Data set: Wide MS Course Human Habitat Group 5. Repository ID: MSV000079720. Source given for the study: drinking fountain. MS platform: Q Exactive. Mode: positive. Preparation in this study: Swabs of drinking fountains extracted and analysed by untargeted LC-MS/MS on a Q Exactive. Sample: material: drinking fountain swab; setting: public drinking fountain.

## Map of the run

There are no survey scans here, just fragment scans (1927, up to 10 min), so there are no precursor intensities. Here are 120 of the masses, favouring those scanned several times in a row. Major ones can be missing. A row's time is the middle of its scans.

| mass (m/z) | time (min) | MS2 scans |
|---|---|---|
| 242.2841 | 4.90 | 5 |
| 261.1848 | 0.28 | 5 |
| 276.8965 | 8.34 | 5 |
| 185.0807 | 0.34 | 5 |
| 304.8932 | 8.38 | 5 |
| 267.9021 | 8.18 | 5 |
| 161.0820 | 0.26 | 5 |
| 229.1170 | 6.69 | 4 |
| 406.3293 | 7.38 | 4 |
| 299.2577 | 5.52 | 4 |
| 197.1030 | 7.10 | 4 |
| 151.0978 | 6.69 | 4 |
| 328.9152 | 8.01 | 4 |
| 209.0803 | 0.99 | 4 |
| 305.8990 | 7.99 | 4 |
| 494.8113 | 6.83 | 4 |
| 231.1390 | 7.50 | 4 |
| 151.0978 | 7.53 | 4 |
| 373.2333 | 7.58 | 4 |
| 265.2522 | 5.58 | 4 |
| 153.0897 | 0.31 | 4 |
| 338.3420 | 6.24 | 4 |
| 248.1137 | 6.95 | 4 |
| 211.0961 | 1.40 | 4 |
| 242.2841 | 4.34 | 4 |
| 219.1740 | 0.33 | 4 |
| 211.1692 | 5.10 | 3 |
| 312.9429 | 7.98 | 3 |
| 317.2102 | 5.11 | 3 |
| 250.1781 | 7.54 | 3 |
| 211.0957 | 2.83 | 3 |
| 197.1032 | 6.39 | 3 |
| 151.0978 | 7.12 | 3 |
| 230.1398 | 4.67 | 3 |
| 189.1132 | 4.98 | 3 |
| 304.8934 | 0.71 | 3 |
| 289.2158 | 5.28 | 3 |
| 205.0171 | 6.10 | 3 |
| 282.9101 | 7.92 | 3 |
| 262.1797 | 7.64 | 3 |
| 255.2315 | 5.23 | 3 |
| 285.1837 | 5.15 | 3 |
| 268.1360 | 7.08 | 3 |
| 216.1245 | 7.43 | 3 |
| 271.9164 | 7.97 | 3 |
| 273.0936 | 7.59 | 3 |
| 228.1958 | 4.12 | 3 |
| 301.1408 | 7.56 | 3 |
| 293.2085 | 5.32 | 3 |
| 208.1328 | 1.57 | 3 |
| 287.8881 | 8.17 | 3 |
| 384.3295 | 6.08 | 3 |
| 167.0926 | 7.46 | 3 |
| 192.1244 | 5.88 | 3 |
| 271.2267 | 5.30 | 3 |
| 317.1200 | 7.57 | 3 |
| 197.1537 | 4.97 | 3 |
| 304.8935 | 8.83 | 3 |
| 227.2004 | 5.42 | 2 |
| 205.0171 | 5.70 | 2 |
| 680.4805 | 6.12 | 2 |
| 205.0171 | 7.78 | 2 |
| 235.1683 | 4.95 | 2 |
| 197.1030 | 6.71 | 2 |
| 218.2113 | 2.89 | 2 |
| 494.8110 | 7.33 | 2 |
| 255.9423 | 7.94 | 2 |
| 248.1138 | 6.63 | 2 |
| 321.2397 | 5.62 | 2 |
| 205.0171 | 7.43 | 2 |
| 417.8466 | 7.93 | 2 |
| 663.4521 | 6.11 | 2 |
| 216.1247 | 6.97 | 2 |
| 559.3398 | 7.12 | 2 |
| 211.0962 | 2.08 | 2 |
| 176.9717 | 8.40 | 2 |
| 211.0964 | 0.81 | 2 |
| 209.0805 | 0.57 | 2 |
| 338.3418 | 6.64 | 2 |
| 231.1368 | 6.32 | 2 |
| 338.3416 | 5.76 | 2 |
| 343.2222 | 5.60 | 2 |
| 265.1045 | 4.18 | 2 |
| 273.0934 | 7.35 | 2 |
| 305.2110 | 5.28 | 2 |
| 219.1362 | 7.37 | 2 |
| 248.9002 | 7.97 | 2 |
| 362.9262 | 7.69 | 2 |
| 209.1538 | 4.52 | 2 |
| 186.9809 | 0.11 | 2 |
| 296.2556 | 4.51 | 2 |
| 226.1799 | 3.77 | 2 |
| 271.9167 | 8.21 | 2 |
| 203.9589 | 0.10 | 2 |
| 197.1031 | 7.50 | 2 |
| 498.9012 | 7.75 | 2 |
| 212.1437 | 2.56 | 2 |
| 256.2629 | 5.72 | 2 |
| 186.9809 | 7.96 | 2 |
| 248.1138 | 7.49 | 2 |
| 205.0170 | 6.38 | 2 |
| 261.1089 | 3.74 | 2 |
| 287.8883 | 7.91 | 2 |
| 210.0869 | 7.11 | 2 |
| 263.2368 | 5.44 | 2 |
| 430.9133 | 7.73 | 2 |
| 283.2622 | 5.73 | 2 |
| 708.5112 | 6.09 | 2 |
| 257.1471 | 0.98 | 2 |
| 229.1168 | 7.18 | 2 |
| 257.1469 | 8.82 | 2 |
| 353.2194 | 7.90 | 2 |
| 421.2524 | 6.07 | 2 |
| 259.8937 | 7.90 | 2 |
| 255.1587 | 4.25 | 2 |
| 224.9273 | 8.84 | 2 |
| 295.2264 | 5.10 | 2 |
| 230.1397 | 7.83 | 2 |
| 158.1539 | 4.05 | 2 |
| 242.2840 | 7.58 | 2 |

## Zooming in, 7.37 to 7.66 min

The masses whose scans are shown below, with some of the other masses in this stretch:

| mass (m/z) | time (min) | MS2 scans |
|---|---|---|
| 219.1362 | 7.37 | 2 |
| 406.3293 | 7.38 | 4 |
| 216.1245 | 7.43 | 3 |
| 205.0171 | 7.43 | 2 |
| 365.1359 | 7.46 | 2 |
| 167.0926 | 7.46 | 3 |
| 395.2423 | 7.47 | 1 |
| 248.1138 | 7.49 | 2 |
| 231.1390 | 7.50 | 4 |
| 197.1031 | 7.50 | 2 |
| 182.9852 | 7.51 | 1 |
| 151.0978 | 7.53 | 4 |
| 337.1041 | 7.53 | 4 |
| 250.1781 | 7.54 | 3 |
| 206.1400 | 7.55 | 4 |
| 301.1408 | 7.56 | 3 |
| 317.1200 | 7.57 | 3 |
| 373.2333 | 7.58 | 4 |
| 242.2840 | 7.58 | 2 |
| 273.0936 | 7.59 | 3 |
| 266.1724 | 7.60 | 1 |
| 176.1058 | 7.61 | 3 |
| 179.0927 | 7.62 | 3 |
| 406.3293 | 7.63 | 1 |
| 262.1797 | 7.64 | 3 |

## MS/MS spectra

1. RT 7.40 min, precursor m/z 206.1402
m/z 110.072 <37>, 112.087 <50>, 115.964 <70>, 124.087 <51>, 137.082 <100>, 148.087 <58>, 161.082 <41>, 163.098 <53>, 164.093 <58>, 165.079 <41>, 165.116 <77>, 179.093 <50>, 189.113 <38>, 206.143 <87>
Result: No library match. No formula scored well. Precursor loses C3H6 to 164.093, C2H7N to 161.082. Fragments with one fitting formula: 148.087 C8H10N3+, 124.087 C6H10N3+, 112.087 C5H10N3+, 110.072 C5H8N3+.

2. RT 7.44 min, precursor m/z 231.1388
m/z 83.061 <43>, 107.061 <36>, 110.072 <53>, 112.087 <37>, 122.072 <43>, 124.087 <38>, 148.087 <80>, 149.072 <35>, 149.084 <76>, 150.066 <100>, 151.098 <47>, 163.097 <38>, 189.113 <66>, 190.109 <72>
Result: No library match. No formula scored well. Fragments with one fitting formula: 124.087 C6H10N3+, 112.087 C5H10N3+, 110.072 C5H8N3+, 83.061 C4H7N2+.

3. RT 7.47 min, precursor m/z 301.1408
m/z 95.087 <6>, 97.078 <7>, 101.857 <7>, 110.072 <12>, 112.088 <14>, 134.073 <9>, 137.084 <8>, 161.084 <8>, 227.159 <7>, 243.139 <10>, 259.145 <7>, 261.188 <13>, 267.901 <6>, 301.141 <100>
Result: The ion is C16H22NaO4+. This ion alone may not settle the call.

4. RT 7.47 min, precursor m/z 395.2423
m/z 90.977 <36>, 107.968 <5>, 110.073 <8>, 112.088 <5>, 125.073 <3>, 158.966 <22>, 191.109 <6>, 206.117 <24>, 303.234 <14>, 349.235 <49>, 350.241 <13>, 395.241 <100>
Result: Best ion formula, uncertain: C20H36NaO6+.

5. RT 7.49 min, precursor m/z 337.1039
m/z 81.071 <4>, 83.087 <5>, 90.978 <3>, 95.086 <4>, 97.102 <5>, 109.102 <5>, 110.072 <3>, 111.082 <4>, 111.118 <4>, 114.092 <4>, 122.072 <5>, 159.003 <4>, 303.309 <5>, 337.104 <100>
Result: Ion C18H18NaO5+, likely [M+Na]+ of C18H18O5; structure open. Confidence 0.73.
Peaks: 337.104: C18H18NaO5+ precursor | 122.072: C8H10O+• | 111.082: C7H11O+ | 109.102: C8H13+ | 97.102: C7H13+ | 95.086: C7H11+ | 83.087: C6H11+ | 81.071: C6H9+

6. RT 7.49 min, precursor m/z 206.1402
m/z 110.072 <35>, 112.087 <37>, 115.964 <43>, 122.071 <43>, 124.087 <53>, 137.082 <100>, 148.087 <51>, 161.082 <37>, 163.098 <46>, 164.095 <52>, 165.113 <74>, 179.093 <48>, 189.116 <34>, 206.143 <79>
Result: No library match. Tentative formulas, best first: C10H16N5+ 0.64. If C10H16N5+: peaks explained: 165.113 C8H13N4+, 163.098 C8H11N4+, 161.082 C8H9N4+, 148.087 C8H10N3+, 137.082 C6H9N4+, 124.087 C6H10N3+, 122.071 C6H8N3+, 112.087 C5H10N3+, 110.072 C5H8N3+. Precursor loses C2H7N to 161.082.

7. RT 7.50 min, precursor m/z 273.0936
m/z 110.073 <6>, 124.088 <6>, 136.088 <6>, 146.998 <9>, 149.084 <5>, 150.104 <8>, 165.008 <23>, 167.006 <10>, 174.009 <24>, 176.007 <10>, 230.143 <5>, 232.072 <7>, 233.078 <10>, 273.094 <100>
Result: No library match. No formula scored well.

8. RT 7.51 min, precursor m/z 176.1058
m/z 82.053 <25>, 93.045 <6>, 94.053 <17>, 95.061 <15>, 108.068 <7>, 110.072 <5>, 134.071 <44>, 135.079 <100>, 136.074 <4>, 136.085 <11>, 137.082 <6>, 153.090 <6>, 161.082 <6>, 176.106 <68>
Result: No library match. No formula scored well. Fragments with one fitting formula: 134.071 C7H8N3+, 110.072 C5H8N3+.

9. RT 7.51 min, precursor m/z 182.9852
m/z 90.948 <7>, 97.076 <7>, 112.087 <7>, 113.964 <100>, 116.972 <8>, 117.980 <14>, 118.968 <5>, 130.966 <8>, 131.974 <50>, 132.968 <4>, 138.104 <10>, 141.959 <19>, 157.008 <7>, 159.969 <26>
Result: Likely inorganic or metal-containing ion. Confidence 0.80.

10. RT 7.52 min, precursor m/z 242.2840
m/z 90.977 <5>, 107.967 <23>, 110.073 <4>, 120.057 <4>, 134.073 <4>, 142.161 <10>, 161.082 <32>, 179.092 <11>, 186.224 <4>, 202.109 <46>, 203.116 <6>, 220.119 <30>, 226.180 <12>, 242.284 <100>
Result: Best ion formula, uncertain: C16H36N+. Some main peaks are unassigned, so the spectrum may be mixed.

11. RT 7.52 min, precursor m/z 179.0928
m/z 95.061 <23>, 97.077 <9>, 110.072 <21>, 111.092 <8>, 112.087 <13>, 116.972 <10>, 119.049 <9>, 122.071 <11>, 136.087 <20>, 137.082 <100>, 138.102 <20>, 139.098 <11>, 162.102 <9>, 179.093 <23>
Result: Ion C8H11N4O+, likely [M+H]+ of C8H10N4O; structure open. Confidence 0.83.
Peaks: 179.093: C8H11N4O+ precursor | 137.082: C6H9N4+ (C2H2O lost) | 136.087: C7H10N3+ (HNCO lost) | 122.071: C6H8N3+ (C2H3NO lost) | 112.087: C5H10N3+ (C3HNO lost) | 111.092: C6H11N2+ (C2N2O lost) | 110.072: C5H8N3+ (C3H3NO lost) | 97.077: C5H9N2+ (C3H2N2O lost) | 95.061: C5H7N2+ (C3H4N2O lost)

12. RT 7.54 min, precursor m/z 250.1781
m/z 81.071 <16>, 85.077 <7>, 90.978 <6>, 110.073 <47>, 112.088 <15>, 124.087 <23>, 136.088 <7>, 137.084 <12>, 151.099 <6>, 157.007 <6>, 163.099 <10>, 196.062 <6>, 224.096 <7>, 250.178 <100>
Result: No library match. No formula scored well.

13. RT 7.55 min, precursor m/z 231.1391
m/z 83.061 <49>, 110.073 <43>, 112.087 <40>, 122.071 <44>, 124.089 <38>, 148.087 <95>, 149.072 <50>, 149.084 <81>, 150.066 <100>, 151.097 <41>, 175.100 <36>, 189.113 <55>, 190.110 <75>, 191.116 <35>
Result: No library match. No formula scored well. Fragments with one fitting formula: 112.087 C5H10N3+, 83.061 C4H7N2+.

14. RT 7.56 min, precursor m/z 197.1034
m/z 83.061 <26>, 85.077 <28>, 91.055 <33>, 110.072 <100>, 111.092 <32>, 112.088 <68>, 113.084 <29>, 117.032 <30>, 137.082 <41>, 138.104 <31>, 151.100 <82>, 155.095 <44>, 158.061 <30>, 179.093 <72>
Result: Ion C8H13N4O2+, likely [M+H]+ of C8H12N4O2; structure open. Confidence 0.83.
Peaks: 179.093: C8H11N4O+ (H2O lost) | 137.082: C6H9N4+ (C2H4O2 lost) | 111.092: C6H11N2+ (C2H2N2O2 lost) | 110.072: C5H8N3+ (C3H5NO2 lost) | 85.077: C4H9N2+ | 83.061: C4H7N2+
Chance of each structure for C8H12N4O2 [M+H]+: 2-acetamido-3-(1H-imidazol-5-yl)propanamide, CC(=O)NC(Cc1cnc[nH]1)C(N)=O: 9% | N-acetyl-2-amino-3-(1H-imidazol-5-yl)propanamide, CC(=O)NC(=O)C(N)Cc1cnc[nH]1: 6% | CC(=N)NC(Cc1cnc[nH]1)C(=O)O (in silico): 3% | not listed: 82%

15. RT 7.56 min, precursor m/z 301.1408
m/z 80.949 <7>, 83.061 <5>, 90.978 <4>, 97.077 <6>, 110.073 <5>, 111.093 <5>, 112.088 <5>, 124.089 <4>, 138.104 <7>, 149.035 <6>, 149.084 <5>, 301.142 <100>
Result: Best ion formula, uncertain: C16H22NaO4+. This ion alone may not settle the call.

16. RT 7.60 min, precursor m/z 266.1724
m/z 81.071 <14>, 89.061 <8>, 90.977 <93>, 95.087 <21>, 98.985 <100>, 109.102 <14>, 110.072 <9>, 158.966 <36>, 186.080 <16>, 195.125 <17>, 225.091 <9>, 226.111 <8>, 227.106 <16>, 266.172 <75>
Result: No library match. No formula scored well. Fragments with one fitting formula: 109.102 C8H13+.

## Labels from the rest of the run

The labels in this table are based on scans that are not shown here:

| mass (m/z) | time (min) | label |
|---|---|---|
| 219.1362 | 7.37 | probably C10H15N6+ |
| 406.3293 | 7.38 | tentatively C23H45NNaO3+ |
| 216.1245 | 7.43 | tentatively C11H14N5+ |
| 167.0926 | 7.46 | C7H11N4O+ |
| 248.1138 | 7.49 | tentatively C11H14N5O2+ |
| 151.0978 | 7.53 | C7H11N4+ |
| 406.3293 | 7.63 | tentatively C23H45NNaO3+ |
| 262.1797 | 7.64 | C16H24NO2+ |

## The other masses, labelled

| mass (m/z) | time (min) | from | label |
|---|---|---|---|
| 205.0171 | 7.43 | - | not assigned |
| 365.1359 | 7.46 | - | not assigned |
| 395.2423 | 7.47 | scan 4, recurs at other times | tentatively C20H36NaO6+ (perhaps background, or a peak's tail) |
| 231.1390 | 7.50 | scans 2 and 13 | not assigned |
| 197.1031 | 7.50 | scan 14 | probably C8H12N4O2 [M+H]+ |
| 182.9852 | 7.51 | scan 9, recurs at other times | probably an inorganic or metal-containing ion (perhaps background, or a peak's tail) |
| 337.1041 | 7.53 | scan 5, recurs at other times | probably C18H18O5 [M+Na]+ (perhaps background, or a peak's tail) |
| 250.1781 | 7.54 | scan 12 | not assigned |
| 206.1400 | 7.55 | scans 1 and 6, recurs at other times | not assigned (perhaps background, or a peak's tail) |
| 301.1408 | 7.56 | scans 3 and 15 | probably C16H22NaO4+ |
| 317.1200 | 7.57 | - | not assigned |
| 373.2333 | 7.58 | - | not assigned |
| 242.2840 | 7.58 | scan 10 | tentatively C16H36N+ (the spectrum may be mixed) |
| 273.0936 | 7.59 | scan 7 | not assigned |
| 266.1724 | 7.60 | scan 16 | not assigned |
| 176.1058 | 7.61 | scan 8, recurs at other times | not assigned (perhaps background, or a peak's tail) |
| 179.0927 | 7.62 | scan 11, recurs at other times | probably C8H10N4O [M+H]+ (perhaps background, or a peak's tail) |